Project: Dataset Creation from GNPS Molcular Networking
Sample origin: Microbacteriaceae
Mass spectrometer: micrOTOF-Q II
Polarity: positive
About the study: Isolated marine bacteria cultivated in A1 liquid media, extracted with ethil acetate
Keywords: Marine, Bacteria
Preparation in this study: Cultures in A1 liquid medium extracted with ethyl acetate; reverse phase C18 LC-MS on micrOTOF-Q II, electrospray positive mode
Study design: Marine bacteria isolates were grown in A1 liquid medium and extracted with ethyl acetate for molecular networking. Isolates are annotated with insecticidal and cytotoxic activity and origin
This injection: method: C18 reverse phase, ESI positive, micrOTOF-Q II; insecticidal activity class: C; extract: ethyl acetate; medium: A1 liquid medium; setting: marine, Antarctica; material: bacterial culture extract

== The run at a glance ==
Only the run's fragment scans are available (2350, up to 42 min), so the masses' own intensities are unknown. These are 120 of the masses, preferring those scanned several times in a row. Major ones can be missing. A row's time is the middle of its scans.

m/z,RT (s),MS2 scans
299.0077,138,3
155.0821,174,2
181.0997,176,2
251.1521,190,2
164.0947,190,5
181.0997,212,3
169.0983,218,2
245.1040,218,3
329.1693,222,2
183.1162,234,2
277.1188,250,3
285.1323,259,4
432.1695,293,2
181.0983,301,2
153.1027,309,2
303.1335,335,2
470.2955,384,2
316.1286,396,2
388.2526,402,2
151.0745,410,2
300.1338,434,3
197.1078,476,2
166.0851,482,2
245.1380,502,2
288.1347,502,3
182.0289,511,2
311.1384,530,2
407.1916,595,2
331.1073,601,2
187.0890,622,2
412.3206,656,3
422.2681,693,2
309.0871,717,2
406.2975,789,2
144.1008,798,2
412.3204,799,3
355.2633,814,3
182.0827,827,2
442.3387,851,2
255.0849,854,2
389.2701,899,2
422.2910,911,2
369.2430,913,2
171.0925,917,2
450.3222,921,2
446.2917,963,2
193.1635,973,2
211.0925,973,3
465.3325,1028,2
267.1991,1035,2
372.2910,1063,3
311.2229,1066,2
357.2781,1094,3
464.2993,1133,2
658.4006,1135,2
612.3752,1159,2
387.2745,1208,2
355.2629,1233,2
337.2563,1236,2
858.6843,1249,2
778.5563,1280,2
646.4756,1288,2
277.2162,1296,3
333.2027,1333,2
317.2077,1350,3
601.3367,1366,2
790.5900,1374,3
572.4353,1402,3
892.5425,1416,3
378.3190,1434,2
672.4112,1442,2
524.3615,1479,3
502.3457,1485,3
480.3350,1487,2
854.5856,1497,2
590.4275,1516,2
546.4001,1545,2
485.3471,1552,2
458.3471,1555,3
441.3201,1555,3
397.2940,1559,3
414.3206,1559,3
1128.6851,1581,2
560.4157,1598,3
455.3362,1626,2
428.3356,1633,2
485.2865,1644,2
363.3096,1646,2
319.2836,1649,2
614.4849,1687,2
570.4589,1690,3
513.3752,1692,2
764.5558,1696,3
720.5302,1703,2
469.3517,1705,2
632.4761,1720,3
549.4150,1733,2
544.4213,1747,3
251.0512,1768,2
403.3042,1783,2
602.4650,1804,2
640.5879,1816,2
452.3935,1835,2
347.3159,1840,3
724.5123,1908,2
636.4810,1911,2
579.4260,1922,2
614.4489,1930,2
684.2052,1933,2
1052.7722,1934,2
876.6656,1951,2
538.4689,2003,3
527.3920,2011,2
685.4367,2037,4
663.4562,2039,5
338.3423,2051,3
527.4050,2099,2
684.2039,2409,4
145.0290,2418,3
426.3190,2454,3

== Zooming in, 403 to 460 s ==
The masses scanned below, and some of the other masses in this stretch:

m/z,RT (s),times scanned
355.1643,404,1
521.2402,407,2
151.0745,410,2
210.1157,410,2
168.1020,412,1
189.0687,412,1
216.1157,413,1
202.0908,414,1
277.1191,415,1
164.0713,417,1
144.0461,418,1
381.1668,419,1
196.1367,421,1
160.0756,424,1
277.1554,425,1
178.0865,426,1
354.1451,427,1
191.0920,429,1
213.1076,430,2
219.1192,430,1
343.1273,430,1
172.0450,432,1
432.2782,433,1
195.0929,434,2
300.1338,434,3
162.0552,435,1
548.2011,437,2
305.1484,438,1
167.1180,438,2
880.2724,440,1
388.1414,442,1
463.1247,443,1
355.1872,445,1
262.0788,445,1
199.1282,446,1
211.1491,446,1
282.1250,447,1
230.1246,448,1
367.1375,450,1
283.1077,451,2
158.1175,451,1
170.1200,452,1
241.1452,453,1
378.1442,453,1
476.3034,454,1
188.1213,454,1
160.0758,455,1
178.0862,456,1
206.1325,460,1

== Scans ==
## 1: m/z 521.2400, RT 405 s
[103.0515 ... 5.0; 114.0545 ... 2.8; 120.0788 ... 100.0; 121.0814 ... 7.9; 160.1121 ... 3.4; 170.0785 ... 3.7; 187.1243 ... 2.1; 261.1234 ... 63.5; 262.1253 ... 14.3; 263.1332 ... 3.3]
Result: The ion is C28H33N4O6+.

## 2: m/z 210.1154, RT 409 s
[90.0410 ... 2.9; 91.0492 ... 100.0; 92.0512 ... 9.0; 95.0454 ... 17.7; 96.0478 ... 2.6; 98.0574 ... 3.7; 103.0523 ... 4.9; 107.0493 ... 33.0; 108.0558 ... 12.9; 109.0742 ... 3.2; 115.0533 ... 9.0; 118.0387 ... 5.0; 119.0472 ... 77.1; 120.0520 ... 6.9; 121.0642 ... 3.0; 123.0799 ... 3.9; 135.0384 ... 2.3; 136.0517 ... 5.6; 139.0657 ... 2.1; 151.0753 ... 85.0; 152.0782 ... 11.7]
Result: No annotation.

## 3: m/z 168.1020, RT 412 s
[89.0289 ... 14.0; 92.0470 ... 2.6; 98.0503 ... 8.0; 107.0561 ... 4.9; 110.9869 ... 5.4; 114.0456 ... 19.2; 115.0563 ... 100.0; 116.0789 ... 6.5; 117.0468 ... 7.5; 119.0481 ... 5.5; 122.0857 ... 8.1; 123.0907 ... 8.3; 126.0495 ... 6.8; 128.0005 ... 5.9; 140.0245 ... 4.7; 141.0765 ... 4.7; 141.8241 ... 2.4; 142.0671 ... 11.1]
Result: Ion formula probably C9H14NO2+. Some main peaks are unassigned, so the spectrum may be mixed.

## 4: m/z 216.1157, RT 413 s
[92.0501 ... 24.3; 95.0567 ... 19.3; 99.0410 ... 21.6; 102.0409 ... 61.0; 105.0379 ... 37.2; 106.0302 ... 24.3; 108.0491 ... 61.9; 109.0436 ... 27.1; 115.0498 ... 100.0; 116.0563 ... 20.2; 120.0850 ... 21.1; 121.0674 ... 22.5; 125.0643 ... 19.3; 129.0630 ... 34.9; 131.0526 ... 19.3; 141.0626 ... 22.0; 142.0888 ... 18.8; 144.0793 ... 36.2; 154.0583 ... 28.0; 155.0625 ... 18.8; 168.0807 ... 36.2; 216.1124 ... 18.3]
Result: Not annotated.

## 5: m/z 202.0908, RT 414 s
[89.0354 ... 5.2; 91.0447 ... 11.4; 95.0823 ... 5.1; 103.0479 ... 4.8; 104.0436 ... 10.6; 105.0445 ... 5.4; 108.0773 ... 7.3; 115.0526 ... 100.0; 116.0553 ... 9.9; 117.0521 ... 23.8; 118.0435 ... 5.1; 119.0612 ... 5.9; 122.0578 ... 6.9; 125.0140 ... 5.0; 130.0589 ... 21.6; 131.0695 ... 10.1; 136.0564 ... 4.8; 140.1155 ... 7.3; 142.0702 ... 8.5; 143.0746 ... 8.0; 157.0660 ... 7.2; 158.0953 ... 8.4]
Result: No annotation.

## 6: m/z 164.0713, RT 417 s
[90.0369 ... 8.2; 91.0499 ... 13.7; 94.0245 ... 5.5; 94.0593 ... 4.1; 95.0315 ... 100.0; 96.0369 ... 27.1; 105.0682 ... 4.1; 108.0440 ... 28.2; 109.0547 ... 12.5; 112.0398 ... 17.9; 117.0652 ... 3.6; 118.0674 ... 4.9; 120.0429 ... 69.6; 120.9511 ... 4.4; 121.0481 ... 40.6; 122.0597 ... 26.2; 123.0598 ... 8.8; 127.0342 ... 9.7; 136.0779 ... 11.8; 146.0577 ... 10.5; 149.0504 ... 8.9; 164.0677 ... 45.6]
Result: C9H10NO2+; most likely C9H9NO2 as [M+H]+. No structure assigned.

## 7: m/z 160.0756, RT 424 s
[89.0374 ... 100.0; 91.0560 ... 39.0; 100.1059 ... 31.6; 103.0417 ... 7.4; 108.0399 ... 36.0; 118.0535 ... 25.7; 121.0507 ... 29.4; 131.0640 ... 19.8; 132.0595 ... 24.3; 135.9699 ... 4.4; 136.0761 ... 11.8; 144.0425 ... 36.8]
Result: C10H10NO+; most likely C10H9NO as [M+H]+. No structure assigned. Some main peaks are unassigned, so the spectrum may be mixed.

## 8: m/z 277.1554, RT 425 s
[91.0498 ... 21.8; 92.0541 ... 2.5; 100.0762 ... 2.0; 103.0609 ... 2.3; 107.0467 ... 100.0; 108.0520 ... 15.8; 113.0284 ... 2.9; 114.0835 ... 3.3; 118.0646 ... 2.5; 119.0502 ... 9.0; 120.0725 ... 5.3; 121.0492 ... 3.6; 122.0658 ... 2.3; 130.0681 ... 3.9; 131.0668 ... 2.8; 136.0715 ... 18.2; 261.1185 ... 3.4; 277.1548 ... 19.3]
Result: The ion is C15H21N2O3+. This scan alone may not settle the call. Some main peaks are unassigned, so the spectrum may be mixed.

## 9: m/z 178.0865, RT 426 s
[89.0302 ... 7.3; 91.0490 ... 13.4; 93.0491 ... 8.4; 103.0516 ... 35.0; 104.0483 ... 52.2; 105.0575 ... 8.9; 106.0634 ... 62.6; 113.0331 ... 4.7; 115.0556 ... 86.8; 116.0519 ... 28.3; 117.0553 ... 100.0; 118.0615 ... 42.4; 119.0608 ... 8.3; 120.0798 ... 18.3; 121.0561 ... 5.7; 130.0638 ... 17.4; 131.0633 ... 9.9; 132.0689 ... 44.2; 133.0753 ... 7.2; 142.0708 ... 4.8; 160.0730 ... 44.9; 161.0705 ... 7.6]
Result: Ion formula probably C10H12NO2+. This ion alone may not settle the call. Some main peaks are unassigned, so the spectrum may be mixed.

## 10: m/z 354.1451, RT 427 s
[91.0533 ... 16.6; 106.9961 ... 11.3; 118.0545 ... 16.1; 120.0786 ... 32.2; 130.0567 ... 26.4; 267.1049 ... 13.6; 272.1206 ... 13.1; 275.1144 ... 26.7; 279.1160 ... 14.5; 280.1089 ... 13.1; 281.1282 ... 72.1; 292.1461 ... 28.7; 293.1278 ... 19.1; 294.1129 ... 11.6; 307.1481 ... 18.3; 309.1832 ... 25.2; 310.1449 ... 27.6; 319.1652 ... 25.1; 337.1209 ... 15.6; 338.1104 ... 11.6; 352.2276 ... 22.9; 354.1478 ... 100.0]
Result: Fragments with one fitting formula: 91.0533 C7H7+. Commonly read as 91.0533 (benzyl or tropylium), though other structures fit.

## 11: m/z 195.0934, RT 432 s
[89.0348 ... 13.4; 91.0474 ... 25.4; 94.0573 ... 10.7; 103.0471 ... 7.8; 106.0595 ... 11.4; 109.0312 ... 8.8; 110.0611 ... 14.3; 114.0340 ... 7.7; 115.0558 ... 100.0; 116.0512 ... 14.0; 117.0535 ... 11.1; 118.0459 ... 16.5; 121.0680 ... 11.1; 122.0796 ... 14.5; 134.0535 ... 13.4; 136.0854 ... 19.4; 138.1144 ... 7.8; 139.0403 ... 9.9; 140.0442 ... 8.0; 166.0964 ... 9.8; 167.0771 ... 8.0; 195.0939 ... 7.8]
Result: No annotation.

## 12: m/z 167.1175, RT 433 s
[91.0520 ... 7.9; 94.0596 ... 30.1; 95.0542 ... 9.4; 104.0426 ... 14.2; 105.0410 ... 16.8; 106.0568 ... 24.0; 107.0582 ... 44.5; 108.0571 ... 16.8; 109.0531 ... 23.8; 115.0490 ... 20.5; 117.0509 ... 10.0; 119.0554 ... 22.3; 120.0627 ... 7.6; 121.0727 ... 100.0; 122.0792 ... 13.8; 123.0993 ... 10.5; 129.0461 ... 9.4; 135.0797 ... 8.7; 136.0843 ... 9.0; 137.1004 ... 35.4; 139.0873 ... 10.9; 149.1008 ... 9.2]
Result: Ion formula probably C9H15N2O+. This scan alone may not settle the call. Some main peaks are unassigned, so the spectrum may be mixed.

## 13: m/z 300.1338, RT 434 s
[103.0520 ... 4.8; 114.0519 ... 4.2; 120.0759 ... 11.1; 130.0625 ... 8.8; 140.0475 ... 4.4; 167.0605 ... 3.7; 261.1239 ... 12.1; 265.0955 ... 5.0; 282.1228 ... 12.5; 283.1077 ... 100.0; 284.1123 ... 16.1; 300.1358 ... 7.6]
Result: C16H18N3O3+; most likely C16H17N3O3 as [M+H]+. No structure assigned. This scan alone may not settle the call.
Annotated peaks:
- 120.0759 = C3H10N3O2+
- 265.0955 = C16H13N2O2+ loss of H2O + NH3
- 282.1228 = C16H16N3O2+ loss of H2O
- 283.1077 = C16H15N2O3+ loss of NH3
- 300.1358 = C16H18N3O3+ (precursor)
Ranked candidates for C16H17N3O3 [M+H]+:
- O=C1C2CC3(O)c4ccccc4NC3N2C(=O)C2CCCN12 (0.39)
- something else (0.61)

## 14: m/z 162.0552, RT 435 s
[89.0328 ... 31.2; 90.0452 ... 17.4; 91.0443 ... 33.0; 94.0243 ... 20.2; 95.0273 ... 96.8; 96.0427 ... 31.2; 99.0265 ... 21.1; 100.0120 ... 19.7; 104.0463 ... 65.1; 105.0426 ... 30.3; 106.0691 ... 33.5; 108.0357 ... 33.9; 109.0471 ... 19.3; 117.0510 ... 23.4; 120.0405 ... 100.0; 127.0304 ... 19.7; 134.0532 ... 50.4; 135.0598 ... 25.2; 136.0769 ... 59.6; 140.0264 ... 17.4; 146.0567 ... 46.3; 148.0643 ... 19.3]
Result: Ion formula probably C9H8NO2+. Some main peaks are unassigned, so the spectrum may be mixed.

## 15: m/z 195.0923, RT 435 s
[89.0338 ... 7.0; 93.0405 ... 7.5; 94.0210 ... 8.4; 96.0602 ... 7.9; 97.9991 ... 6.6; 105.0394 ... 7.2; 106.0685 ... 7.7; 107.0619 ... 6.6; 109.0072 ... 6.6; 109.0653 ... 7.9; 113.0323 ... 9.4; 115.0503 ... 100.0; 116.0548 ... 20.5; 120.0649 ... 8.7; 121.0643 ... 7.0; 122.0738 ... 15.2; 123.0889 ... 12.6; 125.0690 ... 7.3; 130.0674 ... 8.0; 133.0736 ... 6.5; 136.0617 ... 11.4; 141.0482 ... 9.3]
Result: Ion formula probably C13H11N2+. Some main peaks are unassigned, so the spectrum may be mixed.

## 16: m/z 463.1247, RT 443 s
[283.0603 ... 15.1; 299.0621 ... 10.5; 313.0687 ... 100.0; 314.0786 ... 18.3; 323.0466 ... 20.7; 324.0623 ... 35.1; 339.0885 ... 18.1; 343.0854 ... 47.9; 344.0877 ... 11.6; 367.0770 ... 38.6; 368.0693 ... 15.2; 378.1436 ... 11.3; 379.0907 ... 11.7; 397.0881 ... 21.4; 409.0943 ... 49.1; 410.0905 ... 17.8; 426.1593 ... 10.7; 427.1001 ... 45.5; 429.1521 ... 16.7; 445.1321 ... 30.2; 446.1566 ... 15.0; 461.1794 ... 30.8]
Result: The ion is C22H23O11+.

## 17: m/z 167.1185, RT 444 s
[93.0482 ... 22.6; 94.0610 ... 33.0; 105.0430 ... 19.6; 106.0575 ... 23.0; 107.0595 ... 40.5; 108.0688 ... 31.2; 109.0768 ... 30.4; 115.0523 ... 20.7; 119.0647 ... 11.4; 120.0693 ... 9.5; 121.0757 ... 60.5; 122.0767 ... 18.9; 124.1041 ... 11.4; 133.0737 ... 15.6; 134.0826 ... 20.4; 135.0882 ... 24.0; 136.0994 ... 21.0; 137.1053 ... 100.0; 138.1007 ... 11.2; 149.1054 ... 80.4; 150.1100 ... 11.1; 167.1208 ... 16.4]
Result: Ion formula probably C9H15N2O+. This scan alone may not settle the call.

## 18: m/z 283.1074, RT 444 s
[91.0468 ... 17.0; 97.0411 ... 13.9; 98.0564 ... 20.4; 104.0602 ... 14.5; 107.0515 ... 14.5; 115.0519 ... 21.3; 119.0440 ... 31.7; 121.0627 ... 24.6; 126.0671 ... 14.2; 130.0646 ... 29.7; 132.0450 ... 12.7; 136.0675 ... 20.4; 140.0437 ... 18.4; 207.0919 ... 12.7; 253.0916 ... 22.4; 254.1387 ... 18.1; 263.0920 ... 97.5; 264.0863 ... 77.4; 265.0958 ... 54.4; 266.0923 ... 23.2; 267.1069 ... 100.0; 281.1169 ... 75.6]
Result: Mass differences fit H2O to 265.0958. Fragments with one fitting formula: 130.0646 C9H8N+. Commonly read as 130.0646 (indole methylene), though other structures fit.

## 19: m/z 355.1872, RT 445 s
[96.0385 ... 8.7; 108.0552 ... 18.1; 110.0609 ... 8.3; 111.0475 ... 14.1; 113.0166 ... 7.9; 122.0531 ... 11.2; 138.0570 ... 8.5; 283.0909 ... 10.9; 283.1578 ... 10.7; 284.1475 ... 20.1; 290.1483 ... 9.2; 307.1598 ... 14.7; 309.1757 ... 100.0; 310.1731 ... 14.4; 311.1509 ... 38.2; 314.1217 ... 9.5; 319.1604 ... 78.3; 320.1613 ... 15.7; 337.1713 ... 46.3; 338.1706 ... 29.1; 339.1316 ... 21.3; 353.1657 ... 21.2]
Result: Fragments with one fitting formula: 108.0552 C5H6N3+.

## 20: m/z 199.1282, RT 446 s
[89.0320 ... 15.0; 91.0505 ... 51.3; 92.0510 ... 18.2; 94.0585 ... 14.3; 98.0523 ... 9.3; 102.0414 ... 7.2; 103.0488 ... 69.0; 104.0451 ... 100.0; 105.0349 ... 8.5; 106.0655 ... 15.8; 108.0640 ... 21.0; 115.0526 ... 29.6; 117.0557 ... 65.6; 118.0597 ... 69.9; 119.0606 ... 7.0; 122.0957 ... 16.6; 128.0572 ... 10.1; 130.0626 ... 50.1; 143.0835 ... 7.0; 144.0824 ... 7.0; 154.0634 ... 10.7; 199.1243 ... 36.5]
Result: Mass differences fit C3H9NO2 to 108.0640.

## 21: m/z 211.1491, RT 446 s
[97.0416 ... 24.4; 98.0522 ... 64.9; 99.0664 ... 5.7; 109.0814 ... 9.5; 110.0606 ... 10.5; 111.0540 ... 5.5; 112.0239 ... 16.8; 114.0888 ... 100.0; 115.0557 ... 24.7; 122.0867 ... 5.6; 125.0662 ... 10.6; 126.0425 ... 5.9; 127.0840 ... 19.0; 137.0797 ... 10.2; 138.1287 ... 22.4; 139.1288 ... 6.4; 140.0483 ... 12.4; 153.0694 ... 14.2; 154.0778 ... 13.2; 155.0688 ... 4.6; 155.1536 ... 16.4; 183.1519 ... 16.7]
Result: Mass differences fit CO to 183.1519.

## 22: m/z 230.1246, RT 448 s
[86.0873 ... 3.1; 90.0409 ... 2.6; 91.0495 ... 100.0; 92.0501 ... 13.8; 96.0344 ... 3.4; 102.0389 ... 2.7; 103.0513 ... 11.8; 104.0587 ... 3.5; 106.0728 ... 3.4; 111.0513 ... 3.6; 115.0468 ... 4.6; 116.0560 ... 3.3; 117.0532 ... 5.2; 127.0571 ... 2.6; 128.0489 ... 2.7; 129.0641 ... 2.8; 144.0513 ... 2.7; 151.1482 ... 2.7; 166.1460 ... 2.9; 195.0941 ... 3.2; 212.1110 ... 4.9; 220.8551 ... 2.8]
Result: No annotation.

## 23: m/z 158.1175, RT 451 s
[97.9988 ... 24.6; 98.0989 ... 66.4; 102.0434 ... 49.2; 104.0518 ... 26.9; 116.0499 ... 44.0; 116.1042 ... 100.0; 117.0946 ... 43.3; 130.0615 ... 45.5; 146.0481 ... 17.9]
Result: Ion formula probably C8H16NO2+. Some main peaks are unassigned, so the spectrum may be mixed.

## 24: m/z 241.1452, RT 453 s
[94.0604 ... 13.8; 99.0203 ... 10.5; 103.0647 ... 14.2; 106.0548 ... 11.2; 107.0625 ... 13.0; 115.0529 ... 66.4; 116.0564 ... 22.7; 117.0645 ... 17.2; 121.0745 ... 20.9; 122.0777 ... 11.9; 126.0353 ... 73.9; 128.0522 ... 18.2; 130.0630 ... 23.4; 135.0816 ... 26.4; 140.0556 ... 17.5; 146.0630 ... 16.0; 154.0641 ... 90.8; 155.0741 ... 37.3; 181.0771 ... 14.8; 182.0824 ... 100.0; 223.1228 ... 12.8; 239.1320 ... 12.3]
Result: Ion formula probably C14H17N4+.

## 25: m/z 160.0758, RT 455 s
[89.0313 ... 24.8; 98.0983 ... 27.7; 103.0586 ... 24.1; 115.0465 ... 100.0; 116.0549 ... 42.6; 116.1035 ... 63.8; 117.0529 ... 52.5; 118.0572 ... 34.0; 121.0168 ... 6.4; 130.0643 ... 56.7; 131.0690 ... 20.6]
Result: C10H10NO+; most likely C10H9NO as [M+H]+. No structure assigned. Some main peaks are unassigned, so the spectrum may be mixed.

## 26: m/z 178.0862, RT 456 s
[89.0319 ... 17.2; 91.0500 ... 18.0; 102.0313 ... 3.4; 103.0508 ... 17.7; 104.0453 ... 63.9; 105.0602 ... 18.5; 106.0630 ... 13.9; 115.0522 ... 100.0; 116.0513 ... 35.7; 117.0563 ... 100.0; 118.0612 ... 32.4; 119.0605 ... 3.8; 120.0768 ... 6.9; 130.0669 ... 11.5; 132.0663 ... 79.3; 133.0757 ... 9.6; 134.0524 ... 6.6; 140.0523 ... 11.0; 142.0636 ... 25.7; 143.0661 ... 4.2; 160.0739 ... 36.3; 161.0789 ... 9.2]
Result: Ion formula probably C10H12NO2+. This ion alone may not settle the call. Some main peaks are unassigned, so the spectrum may be mixed.

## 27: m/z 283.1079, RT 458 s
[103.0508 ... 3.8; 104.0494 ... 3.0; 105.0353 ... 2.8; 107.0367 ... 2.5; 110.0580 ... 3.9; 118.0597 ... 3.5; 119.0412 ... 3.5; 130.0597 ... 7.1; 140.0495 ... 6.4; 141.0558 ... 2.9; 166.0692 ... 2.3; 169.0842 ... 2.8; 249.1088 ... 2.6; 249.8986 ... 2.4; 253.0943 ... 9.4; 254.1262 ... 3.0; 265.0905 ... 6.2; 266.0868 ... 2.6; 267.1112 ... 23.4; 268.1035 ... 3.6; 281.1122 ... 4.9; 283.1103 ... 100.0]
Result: Fragments with one fitting formula: 140.0495 C10H6N+, 104.0494 C7H6N+.

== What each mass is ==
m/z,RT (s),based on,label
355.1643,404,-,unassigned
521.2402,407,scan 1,probably C28H33N4O6+
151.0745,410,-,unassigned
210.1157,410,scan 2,unassigned
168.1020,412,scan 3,tentatively C9H14NO2+ (the spectrum may be mixed)
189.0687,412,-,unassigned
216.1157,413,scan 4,unassigned
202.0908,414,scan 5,unassigned
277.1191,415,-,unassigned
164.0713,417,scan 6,probably C9H9NO2 [M+H]+
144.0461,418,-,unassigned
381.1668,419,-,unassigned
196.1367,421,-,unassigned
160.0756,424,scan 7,probably C10H9NO [M+H]+ (the spectrum may be mixed)
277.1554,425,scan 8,probably C15H21N2O3+ (the spectrum may be mixed)
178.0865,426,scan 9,tentatively C10H12NO2+ (the spectrum may be mixed)
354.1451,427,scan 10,unassigned
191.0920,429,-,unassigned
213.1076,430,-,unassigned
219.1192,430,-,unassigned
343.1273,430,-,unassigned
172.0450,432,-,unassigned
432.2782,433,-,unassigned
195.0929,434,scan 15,tentatively C13H11N2+ (the spectrum may be mixed)
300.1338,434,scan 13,probably C16H17N3O3 [M+H]+
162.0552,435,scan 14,tentatively C9H8NO2+ (the spectrum may be mixed)
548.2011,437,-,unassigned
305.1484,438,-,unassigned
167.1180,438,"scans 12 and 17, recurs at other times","tentatively C9H15N2O+ (the spectrum may be mixed) (perhaps background, or a peak's tail)"
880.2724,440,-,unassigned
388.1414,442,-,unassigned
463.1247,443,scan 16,probably C22H23O11+
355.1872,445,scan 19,unassigned
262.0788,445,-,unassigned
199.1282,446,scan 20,unassigned
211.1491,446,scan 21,unassigned
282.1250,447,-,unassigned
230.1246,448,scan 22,unassigned
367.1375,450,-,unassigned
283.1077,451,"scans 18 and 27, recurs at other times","unassigned (perhaps background, or a peak's tail)"
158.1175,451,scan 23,tentatively C8H16NO2+ (the spectrum may be mixed)
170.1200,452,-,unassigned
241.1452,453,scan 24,tentatively C14H17N4+
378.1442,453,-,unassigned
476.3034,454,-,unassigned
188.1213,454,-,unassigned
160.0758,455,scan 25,probably C10H9NO [M+H]+ (the spectrum may be mixed)
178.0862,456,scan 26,tentatively C10H12NO2+ (the spectrum may be mixed)
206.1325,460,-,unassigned